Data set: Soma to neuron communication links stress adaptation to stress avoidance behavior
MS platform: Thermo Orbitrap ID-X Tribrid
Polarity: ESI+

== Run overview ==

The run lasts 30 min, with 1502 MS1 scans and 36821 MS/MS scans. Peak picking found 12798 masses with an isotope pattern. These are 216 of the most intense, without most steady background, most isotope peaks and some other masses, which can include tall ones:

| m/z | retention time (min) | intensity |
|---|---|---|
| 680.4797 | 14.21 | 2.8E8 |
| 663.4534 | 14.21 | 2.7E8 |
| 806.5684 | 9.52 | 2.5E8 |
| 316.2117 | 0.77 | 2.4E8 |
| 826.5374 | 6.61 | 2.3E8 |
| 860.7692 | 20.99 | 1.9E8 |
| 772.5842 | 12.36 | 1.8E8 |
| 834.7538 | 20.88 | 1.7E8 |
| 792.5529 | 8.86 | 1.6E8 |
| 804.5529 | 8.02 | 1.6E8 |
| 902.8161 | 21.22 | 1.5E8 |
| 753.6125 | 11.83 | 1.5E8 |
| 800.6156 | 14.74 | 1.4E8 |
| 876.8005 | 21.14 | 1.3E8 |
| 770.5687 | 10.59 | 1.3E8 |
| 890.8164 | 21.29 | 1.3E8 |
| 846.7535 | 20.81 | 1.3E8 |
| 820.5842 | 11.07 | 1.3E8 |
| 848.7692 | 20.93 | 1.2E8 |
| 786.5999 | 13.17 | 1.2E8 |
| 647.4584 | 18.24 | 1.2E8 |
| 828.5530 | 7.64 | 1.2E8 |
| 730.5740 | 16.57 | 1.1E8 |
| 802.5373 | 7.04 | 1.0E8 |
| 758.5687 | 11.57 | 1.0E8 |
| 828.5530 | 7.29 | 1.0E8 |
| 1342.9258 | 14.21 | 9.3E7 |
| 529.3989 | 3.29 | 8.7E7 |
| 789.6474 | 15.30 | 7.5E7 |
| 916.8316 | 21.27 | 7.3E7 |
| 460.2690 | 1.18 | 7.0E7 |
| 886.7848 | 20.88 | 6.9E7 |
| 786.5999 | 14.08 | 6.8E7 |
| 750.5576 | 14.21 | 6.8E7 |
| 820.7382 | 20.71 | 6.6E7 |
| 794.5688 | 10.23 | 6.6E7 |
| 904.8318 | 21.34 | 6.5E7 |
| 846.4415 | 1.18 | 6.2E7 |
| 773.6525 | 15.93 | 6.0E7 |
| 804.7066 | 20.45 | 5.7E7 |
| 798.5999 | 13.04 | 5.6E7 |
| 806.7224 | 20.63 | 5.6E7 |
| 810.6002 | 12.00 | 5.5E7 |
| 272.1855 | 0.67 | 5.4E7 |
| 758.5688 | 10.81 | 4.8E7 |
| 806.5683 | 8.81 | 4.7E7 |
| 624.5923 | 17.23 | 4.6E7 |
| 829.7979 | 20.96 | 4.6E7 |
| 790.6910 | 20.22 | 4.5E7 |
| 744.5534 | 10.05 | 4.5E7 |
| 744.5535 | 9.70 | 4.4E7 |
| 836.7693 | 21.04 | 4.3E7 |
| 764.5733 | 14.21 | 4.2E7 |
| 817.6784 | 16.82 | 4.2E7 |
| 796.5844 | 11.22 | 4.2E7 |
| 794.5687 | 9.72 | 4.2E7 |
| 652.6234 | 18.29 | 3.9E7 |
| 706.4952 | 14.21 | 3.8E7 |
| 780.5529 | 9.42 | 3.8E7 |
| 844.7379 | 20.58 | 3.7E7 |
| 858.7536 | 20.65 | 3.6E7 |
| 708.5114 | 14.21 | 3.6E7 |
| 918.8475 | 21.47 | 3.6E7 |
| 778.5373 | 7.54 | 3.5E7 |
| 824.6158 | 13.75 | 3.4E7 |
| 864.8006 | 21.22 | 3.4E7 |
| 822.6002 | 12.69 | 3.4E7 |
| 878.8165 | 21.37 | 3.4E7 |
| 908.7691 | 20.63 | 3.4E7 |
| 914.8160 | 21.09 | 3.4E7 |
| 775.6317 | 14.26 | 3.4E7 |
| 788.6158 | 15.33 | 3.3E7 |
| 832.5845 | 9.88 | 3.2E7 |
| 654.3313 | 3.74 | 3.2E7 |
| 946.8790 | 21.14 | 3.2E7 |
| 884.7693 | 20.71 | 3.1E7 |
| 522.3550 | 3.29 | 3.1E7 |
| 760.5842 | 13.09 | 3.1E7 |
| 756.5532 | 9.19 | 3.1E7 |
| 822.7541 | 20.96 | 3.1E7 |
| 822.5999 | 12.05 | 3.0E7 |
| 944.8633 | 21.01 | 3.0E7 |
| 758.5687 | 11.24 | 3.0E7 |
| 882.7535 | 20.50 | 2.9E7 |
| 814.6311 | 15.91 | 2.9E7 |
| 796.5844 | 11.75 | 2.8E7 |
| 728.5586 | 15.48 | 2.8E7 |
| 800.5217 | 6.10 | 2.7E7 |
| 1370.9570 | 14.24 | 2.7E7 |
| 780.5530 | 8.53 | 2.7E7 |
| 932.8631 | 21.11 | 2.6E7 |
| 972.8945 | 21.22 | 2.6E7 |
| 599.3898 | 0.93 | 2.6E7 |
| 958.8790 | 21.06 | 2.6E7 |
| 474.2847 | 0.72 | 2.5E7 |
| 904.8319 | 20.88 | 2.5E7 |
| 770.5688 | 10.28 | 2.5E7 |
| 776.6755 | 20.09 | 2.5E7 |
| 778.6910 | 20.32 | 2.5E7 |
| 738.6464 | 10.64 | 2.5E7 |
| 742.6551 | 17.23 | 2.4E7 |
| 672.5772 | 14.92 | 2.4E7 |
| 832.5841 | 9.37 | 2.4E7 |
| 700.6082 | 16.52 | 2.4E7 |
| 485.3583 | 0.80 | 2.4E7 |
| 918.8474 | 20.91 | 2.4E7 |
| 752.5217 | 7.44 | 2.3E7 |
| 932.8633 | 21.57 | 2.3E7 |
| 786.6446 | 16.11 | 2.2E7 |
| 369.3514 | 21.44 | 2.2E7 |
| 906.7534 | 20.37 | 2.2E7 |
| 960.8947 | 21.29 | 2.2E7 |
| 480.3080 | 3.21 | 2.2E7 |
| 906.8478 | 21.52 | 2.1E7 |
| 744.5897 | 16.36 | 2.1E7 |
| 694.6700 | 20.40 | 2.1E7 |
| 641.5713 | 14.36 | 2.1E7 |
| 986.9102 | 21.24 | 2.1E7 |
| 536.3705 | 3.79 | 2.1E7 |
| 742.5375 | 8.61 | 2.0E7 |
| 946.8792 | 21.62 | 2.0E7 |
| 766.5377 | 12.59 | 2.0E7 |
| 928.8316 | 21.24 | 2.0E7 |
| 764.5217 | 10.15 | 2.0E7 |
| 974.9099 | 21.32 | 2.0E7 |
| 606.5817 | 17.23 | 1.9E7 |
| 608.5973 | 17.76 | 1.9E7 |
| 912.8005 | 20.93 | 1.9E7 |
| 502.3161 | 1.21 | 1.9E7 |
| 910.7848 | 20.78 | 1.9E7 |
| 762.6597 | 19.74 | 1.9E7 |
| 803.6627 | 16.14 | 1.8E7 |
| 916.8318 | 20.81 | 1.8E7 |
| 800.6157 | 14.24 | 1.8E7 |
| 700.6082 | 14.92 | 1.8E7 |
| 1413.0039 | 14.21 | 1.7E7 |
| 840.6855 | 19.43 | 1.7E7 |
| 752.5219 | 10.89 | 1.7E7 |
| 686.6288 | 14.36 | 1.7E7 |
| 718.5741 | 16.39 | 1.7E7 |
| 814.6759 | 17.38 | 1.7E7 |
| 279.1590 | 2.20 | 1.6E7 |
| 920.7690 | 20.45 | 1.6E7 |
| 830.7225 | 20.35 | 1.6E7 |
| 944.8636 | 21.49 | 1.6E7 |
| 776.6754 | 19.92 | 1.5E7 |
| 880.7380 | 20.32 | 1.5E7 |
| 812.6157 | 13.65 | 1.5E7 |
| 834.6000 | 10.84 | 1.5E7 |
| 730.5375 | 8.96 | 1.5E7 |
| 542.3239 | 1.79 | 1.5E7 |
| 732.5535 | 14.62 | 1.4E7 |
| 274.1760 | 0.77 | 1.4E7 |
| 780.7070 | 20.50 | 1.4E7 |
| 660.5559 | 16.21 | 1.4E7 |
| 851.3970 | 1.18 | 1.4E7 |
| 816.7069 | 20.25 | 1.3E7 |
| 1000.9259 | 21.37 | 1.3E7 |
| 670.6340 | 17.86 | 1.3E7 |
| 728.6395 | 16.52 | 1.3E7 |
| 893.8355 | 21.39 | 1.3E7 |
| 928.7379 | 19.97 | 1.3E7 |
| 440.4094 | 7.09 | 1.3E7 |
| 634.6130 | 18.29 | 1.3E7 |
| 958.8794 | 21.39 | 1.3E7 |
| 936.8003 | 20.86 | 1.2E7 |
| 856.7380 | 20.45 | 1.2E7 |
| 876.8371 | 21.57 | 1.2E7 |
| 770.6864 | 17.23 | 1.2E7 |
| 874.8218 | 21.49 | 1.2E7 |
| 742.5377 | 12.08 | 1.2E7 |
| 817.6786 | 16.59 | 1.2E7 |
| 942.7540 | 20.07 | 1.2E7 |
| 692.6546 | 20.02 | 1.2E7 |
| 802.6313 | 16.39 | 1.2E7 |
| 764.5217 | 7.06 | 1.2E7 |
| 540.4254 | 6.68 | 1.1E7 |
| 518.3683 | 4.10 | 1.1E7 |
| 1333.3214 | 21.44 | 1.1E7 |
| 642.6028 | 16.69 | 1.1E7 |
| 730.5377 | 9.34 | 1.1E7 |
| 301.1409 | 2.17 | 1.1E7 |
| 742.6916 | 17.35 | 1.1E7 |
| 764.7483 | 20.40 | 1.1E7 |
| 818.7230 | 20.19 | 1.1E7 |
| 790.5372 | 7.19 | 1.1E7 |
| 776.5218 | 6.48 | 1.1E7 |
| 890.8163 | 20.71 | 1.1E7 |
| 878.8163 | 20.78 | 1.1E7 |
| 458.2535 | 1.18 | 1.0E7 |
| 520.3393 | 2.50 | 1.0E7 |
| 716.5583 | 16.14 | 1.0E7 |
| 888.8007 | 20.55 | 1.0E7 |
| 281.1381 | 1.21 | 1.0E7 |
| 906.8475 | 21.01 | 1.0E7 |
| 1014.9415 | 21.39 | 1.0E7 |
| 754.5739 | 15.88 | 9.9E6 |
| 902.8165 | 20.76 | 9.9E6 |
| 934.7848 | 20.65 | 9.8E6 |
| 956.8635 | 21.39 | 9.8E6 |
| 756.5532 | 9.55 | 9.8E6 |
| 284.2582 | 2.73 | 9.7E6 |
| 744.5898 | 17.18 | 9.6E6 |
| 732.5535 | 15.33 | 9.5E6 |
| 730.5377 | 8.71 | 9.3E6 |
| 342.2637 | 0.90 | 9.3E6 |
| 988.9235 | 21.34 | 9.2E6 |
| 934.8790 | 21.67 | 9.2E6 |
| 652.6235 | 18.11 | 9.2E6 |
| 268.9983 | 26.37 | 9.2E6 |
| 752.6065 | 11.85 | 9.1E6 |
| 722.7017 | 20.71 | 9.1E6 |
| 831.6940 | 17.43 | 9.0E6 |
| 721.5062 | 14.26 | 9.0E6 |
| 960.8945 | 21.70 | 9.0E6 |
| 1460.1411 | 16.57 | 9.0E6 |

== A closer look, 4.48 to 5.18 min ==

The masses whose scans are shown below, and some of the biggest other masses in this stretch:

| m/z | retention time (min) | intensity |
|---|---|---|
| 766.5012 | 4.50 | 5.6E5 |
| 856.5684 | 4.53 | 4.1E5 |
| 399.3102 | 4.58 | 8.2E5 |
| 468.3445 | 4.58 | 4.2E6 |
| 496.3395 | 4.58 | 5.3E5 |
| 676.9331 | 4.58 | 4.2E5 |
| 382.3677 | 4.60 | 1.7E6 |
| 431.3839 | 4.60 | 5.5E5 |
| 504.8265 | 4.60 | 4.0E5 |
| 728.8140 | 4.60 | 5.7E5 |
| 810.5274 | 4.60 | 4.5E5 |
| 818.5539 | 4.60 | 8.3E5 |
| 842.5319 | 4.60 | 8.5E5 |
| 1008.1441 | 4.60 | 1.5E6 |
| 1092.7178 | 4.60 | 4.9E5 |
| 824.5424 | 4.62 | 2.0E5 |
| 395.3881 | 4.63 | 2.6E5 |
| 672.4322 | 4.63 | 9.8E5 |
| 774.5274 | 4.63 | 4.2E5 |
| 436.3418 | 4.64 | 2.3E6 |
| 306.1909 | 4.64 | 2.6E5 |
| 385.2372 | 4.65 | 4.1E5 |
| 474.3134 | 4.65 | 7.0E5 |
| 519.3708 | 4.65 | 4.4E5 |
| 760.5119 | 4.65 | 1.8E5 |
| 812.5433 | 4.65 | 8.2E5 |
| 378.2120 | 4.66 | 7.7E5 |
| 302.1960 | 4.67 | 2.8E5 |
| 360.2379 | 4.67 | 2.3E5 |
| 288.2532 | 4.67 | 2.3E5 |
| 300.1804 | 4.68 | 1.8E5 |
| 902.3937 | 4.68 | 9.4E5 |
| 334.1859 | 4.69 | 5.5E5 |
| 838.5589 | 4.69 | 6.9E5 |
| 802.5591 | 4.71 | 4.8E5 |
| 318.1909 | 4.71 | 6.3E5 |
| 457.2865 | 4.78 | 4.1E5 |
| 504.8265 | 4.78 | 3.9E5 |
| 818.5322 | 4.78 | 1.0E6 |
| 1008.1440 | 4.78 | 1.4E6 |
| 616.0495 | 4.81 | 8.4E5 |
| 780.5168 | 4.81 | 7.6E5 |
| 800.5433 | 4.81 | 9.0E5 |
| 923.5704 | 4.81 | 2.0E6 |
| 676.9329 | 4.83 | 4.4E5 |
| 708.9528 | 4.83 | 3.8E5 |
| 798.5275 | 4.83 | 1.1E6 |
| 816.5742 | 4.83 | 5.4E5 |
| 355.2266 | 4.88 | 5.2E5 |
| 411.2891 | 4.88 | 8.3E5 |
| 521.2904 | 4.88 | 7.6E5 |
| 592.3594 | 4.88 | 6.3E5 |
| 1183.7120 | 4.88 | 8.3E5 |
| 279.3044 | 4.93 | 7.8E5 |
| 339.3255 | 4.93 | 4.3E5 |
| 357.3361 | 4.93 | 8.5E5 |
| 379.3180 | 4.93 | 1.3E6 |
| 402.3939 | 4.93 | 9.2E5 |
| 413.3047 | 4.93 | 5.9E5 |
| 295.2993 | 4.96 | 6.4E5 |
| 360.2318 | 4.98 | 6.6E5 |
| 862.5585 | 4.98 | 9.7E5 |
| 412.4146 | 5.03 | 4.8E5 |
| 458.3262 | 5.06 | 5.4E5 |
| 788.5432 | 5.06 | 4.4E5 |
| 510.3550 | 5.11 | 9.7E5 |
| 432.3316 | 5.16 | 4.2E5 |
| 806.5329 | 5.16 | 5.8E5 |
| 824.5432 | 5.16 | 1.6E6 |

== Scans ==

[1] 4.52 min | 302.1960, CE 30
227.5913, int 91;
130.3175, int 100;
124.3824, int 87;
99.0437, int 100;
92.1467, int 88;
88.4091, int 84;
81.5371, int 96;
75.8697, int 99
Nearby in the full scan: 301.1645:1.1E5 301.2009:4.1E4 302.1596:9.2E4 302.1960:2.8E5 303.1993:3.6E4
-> Ion formula C15H28NO5+; adduct and structure open. This scan alone may not settle the call. Much of the strong signal is not assigned to this ion.

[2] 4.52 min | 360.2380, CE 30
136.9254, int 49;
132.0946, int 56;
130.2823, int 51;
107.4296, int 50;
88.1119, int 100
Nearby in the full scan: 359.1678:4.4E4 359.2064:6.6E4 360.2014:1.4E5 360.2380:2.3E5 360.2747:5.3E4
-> Best ion formula, uncertain: C18H34NO6+. This scan alone may not settle the call.

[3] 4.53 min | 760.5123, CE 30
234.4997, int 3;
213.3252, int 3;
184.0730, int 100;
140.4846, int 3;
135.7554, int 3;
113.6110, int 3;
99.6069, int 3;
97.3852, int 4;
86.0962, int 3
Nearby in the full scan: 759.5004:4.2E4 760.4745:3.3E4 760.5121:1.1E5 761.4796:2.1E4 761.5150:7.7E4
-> A weak lead: PS 34:2, C40H74NO10P, [M+H]+. (p = 0.65).
Fragment ions:
184.0730: C5H15NO4P+

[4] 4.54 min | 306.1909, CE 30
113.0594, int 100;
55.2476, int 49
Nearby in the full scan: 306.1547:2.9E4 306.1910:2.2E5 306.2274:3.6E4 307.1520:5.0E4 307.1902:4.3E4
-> Best ion formula, uncertain: C14H28NO6+. This scan alone may not settle the call. (p = 0.83).
Fragment ions:
113.0594: C6H9O2+

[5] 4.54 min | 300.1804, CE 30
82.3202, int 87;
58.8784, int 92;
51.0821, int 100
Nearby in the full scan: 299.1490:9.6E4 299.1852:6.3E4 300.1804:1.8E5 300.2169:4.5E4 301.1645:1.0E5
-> Best ion formula, uncertain: C15H26NO5+. This scan alone may not settle the call. Much of the strong signal is not assigned to this ion.

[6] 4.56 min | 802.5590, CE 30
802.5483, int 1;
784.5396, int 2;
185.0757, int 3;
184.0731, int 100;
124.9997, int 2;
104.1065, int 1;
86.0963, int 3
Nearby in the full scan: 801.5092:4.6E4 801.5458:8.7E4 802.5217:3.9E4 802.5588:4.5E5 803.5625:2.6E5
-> Best ion formula, uncertain: C43H81NO10P+.
Fragment ions:
184.0731: C5H15NO4P+
802.5483: C43H81NO10P+ (precursor)

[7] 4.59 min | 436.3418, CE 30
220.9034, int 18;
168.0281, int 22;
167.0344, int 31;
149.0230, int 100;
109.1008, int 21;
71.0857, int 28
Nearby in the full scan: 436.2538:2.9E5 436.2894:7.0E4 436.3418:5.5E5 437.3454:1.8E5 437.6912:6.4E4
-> Ion formula C26H46NO4+; adduct and structure open. (p = 1.00).
Fragment ions:
71.0857: C5H11+
109.1008: C8H13+
149.0230: C8H5O3+
167.0344: C8H7O4+
168.0281: C7H6NO4+

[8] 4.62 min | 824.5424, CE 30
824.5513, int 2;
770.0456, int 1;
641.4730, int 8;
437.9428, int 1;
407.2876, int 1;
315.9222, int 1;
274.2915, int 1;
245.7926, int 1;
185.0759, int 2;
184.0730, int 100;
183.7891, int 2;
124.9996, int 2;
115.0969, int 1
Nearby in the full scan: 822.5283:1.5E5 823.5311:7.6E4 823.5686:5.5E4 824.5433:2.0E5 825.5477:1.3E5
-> Ion formula C45H79NO10P+; adduct and structure open. (p = 1.00).
Fragment ions:
184.0730: C5H15NO4P+
641.4730: C33H70O9P+
824.5513: C45H79NO10P+ (precursor)

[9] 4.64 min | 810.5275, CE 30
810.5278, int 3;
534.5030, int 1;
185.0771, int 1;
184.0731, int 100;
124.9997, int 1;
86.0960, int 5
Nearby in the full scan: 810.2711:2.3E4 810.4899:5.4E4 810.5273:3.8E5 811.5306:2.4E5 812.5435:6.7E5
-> Ion formula C44H77NO10P+; adduct and structure open. (p = 1.00). Likely class: Glycerophospholipids.
Fragment ions:
86.0960: C5H12N+
184.0731: C5H15NO4P+
810.5278: C44H77NO10P+ (precursor)
Possible structures (probability):
CCCCCCCCCCCCCCCC(=O)OCC(COP(=O)([O-])OCC[N+](C)(C)C)OC(=O)CCCC=CCC1C=CC(=O)C1=CC1OC1CCCCC as [M+H]+: 0.10
CCCCCC(=O)C=CC=CCCCCCCCC(=O)OCC(COP(=O)(O)OCC[N+](C)(C)C)OC(=O)CCCCCCCCc1oc(CCC)c(C)c1C as [M+H]+: 0.09
CCC=CCC(O)C=CC=CCCCCCCCC(=O)OC(COC(=O)CCCCCCCCc1oc(CCC)c(C)c1C)COP(=O)(O)OCC[N+](C)(C)C as [M+H]+: 0.07
CCC=CCC=CC=CC(O)CCCCCCCC(=O)OC(COC(=O)CCCCCCCCc1oc(CCC)c(C)c1C)COP(=O)(O)OCC[N+](C)(C)C as [M+H]+: 0.07
CCCCCC=CC=CC(=O)CCCCCCCC(=O)OCC(COP(=O)(O)OCC[N+](C)(C)C)OC(=O)CCCCCCCCc1oc(CCC)c(C)c1C as [M+H]+: 0.07
none of these: 0.60

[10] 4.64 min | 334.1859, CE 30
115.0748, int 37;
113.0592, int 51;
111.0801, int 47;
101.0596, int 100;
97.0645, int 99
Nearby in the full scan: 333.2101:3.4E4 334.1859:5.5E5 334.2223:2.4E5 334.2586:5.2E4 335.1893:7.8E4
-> Ion formula C15H28NO7+; adduct and structure open. (p = 0.97).
Fragment ions:
97.0645: C6H9O+
101.0596: C5H9O2+
111.0801: C7H11O+
113.0592: C6H9O2+
115.0748: C6H11O2+

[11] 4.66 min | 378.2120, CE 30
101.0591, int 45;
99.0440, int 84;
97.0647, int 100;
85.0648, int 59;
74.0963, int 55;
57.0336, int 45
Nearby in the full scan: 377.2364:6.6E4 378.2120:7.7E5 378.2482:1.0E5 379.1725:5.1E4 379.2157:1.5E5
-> Ion formula C17H32NO8+; adduct and structure open. (p = 0.98).
Fragment ions:
57.0336: C3H5O+
85.0648: C5H9O+
97.0647: C6H9O+
99.0440: C5H7O2+
101.0591: C5H9O2+

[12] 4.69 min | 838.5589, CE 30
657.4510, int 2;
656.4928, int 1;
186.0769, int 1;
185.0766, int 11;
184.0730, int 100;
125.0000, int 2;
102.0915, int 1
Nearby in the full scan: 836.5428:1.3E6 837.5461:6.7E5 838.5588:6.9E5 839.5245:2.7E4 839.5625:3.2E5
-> Ion formula C46H81NO10P+; adduct and structure open. (p = 0.97). Likely class: Glycerophospholipids.
Fragment ions:
184.0730: C5H15NO4P+

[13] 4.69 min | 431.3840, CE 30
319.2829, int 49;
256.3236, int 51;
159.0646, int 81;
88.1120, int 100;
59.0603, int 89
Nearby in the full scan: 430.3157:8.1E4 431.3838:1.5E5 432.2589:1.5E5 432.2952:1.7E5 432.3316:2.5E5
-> The ion is best explained as C24H51N2O4+.
Fragment ions:
59.0603: C2H7N2+
88.1120: C5H14N+
159.0646: C7H11O4+
319.2829: C18H39O4+

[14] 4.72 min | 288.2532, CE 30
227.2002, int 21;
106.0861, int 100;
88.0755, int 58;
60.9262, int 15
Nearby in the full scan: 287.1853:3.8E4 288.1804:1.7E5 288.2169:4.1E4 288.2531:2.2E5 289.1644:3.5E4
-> Lauryl diethanolamide, CCCCCCCCCCCC(=O)N(CCO)CCO or a close isomer (C16H33NO3, [M+H]+). (p = 0.99). Likely class: Fatty Acyls.
Fragment ions:
88.0755: C4H10NO+
106.0861: C4H12NO2+
227.2002: C14H27O2+
Possible structures for C16H33NO3 [M+H]+ (probability):
Lauryl diethanolamide, CCCCCCCCCCCC(=O)N(CCO)CCO: 0.16
none of these: 0.84

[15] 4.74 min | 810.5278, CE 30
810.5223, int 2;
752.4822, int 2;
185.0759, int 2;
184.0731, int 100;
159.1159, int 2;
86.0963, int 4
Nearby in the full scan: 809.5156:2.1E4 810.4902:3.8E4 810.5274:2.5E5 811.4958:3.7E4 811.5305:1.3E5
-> Ion formula C44H77NO10P+; adduct and structure open. (p = 0.98). Likely class: Glycerophospholipids.
Fragment ions:
184.0731: C5H15NO4P+
810.5223: C44H77NO10P+ (precursor)
Possible structures (probability):
PC(DiMe(9,3)/DiMe(9,3)), CCCc1oc(CCCCCCCCC(=O)OCC(COP(=O)(O)OCC[N+](C)(C)C)OC(=O)CCCCCCCCc2oc(CCC)c(C)c2C)c(C)c1C as [M]+: 0.16
CCCCCC(=O)C=CC=CCCCCCCCC(=O)OCC(COP(=O)(O)OCC[N+](C)(C)C)OC(=O)CCCCCCCCc1oc(CCC)c(C)c1C as [M+H]+: 0.05
CCCCCC(=O)C=CC=CCCCCCCCC(=O)OC(COC(=O)CCCCCCCCc1oc(CCC)c(C)c1C)COP(=O)(O)OCC[N+](C)(C)C as [M+H]+: 0.05
CCCCCC=CCC1C=CC(=O)C1=CC1OC1CCCC(=O)OC(COC(=O)CCCCCCCCCCCCCCC)COP(=O)(O)OCC[N+](C)(C)C as [M]+: 0.04
CCC=CCC=CC=CC(O)CCCCCCCC(=O)OC(COC(=O)CCCCCCCCc1oc(CCC)c(C)c1C)COP(=O)(O)OCC[N+](C)(C)C as [M+H]+: 0.04
none of these: 0.66

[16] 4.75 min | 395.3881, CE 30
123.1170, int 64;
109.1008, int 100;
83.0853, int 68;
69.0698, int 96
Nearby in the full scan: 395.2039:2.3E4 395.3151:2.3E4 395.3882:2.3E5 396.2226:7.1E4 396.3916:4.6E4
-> Ion formula C26H51O2+; adduct and structure open. (p = 0.99).
Fragment ions:
69.0698: C5H9+
83.0853: C6H11+
109.1008: C8H13+
123.1170: C9H15+

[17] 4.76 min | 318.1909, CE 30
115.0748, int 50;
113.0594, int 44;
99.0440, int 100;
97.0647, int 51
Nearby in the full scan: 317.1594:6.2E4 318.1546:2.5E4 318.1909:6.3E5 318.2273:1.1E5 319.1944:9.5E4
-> Ion formula C15H28NO6+; adduct and structure open. (p = 0.95).
Fragment ions:
97.0647: C6H9O+
99.0440: C5H7O2+
113.0594: C6H9O2+
115.0748: C6H11O2+

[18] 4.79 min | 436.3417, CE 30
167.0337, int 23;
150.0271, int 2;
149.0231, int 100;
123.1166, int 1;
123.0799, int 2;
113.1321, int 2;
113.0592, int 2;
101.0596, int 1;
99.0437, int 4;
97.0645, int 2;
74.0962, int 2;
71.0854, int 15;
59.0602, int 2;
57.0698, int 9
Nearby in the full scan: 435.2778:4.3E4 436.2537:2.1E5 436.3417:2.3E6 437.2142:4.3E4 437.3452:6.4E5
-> Likely formula C26H42O4 ([M+NH4]+, ion C26H46NO4+). (p = 0.97).
Fragment ions:
57.0698: C4H9+
71.0854: C5H11+
149.0231: C8H5O3+
167.0337: C8H7O4+

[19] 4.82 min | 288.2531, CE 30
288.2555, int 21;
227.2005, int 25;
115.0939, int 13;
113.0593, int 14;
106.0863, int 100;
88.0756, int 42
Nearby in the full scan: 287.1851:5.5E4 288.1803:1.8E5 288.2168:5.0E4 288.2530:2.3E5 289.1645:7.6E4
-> Lauryl diethanolamide, CCCCCCCCCCCC(=O)N(CCO)CCO or a close isomer (C16H33NO3, [M+H]+). (p = 0.98). Likely class: Fatty Acyls.
Fragment ions:
88.0756: C4H10NO+
106.0863: C4H12NO2+
113.0593: C6H9O2+
227.2005: C14H27O2+
288.2555: C16H34NO3+ (precursor)
Possible structures for C16H33NO3 [M+H]+ (probability):
Lauryl diethanolamide, CCCCCCCCCCCC(=O)N(CCO)CCO: 0.16
none of these: 0.84

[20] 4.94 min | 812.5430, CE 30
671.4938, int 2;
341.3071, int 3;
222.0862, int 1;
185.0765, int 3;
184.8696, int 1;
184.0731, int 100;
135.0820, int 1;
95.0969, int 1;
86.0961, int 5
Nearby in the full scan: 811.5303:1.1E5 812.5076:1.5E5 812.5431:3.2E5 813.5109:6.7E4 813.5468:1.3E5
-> Ion formula C44H79NO10P+; adduct and structure open. (p = 0.97). Likely class: Glycerophospholipids.
Fragment ions:
86.0961: C5H12N+
184.0731: C5H15NO4P+

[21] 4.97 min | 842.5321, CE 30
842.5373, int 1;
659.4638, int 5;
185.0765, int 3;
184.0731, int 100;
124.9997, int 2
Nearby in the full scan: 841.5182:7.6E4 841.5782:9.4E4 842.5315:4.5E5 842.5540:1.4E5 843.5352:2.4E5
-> Ion formula C46H78NNaO9P+; adduct and structure open. Another ion of the same compound would help confirm this. (p = 0.91)

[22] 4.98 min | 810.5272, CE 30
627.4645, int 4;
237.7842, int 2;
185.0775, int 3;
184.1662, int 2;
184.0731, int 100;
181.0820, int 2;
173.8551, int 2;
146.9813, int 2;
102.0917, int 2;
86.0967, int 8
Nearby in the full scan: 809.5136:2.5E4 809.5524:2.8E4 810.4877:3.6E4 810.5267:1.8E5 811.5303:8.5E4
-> Ion formula C42H78NNaO10P+; adduct and structure open. (p = 0.93). Likely class: Glycerophospholipids. Another ion of the same compound would help confirm this.
Fragment ions:
86.0967: C5H12N+

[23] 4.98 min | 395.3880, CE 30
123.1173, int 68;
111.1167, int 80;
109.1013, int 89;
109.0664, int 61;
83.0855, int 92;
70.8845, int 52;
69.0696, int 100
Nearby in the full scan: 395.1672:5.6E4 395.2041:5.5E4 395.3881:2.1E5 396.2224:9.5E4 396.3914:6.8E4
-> Ion formula C26H51O2+; adduct and structure open. (p = 0.98).
Fragment ions:
69.0696: C5H9+
83.0855: C6H11+
109.1013: C8H13+
111.1167: C8H15+
123.1173: C9H15+

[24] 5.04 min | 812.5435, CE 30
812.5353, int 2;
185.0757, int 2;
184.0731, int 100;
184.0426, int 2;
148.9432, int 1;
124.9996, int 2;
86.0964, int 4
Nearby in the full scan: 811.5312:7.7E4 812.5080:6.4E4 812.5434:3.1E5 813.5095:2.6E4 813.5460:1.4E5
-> Ion formula C44H79NO10P+; adduct and structure open. (p = 0.97). Likely class: Glycerophospholipids.
Fragment ions:
86.0964: C5H12N+
184.0731: C5H15NO4P+
812.5353: C44H79NO10P+ (precursor)

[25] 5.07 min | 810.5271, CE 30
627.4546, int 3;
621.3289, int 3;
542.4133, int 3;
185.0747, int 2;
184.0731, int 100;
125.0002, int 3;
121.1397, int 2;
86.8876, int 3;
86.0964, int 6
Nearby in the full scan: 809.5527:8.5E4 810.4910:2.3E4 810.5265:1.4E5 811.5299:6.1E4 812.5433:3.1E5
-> Ion formula C42H78NNaO10P+; adduct and structure open. (p = 0.94). Likely class: Glycerophospholipids. Another ion of the same compound would help confirm this.
Fragment ions:
86.0964: C5H12N+

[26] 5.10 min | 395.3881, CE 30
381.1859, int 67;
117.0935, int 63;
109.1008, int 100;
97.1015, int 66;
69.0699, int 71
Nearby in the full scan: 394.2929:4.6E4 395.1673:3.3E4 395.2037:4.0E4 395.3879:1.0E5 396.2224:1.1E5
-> Ion formula C26H51O2+; adduct and structure open. (p = 0.95).
Fragment ions:
69.0699: C5H9+
97.1015: C7H13+
109.1008: C8H13+
Possible structures for C26H50O2 [M+H]+ (probability):
CCCCC=CCCCCOC(=O)CCCCCCCCCCCCCCC (in silico): 0.07
6-methylheptyl (Z)-octadec-9-enoate, CCCCCCCCC=CCCCCCCCC(=O)OCCCCCC(C)C: 0.06
[(Z)-octadec-9-enyl] octanoate, CCCCCCCCC=CCCCCCCCCOC(=O)CCCCCCC: 0.04
CCCCCCCCC=CCCCCCCCC(=O)OCCC(CC)C(C)C (in silico): 0.03
none of these: 0.80

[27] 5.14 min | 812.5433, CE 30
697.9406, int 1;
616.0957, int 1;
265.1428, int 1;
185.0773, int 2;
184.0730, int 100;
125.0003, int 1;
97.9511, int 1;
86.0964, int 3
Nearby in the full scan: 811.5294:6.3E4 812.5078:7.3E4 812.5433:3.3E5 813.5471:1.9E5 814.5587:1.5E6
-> Ion formula C44H79NO10P+; adduct and structure open. (p = 0.97). Likely class: Glycerophospholipids.
Fragment ions:
184.0730: C5H15NO4P+

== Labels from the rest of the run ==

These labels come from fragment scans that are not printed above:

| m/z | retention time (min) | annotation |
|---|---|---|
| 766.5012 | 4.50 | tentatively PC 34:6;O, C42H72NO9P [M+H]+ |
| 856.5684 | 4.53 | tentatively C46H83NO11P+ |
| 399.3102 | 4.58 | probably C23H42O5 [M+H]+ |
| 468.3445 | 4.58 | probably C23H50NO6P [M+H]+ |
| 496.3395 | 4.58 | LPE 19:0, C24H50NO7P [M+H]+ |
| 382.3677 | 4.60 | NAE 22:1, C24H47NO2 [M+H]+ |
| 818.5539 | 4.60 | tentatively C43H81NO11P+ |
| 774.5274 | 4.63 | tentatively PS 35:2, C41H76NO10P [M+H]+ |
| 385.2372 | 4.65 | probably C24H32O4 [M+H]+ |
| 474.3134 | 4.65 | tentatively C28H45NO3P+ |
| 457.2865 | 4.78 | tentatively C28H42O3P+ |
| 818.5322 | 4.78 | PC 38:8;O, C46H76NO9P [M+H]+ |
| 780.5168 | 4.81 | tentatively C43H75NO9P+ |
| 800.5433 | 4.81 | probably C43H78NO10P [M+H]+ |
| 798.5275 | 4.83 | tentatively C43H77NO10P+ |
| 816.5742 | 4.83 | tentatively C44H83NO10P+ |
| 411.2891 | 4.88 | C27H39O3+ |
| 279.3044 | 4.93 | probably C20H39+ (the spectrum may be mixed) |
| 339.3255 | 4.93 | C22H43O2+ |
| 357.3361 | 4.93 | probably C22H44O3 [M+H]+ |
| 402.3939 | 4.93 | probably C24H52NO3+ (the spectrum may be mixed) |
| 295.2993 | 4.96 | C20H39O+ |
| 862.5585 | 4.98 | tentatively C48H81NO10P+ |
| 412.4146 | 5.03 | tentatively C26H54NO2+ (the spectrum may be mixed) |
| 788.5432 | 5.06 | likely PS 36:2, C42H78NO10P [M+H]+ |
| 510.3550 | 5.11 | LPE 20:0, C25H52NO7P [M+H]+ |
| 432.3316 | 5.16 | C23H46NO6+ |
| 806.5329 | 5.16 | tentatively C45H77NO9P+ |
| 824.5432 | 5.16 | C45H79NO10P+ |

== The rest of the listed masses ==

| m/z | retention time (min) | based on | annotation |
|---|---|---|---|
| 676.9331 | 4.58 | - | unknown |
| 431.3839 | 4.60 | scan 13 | C24H51N2O4+ |
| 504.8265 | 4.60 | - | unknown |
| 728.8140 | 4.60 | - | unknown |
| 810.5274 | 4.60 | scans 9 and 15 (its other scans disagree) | C44H77NO10P+ |
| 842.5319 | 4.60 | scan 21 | probably C46H78NNaO9P+ |
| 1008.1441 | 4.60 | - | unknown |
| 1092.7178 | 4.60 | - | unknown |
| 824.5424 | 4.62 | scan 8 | C45H79NO10P+ |
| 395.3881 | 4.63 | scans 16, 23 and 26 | C26H51O2+ |
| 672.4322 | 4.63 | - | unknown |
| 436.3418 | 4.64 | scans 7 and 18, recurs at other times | probably C26H42O4 [M+NH4]+ (perhaps background, or a peak's tail) |
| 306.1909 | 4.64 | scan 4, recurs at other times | tentatively C14H28NO6+ (perhaps background, or a peak's tail) |
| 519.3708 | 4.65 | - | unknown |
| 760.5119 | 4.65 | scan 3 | tentatively PS 34:2, C40H74NO10P [M+H]+ |
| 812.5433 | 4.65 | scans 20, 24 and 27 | C44H79NO10P+ |
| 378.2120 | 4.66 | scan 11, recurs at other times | C17H32NO8+ (perhaps background, or a peak's tail) |
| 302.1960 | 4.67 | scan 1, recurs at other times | probably C15H28NO5+ (the spectrum may be mixed) (perhaps background, or a peak's tail) |
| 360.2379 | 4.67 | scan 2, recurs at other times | tentatively C18H34NO6+ (perhaps background, or a peak's tail) |
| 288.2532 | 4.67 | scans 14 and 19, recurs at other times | Lauryl diethanolamide or an isomer, C16H33NO3 [M+H]+, usually a lab contaminant (perhaps background, or a peak's tail) |
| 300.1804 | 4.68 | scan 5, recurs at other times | tentatively C15H26NO5+ (the spectrum may be mixed) (perhaps background, or a peak's tail) |
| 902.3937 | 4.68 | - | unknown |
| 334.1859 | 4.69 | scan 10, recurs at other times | C15H28NO7+ (perhaps background, or a peak's tail) |
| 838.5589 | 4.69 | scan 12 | C46H81NO10P+ |
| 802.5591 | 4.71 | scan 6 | tentatively C43H81NO10P+ |
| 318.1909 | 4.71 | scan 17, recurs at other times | C15H28NO6+ (perhaps background, or a peak's tail) |
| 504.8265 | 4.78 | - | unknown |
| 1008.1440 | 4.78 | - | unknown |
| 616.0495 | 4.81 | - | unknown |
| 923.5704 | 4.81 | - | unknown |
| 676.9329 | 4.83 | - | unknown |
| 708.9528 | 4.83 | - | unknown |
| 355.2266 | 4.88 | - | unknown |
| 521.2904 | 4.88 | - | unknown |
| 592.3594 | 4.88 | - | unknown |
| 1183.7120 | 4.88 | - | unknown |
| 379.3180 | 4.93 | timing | probably [M+Na]+ of the molecule that gives 357.3361 (C22H44O3) |
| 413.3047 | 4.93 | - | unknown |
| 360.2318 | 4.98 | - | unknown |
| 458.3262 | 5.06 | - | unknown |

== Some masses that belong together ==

- At 4.93 min, 2 masses probably come from one molecule, C22H44O3: 357.3361 [M+H]+ and 379.3180 [M+Na]+.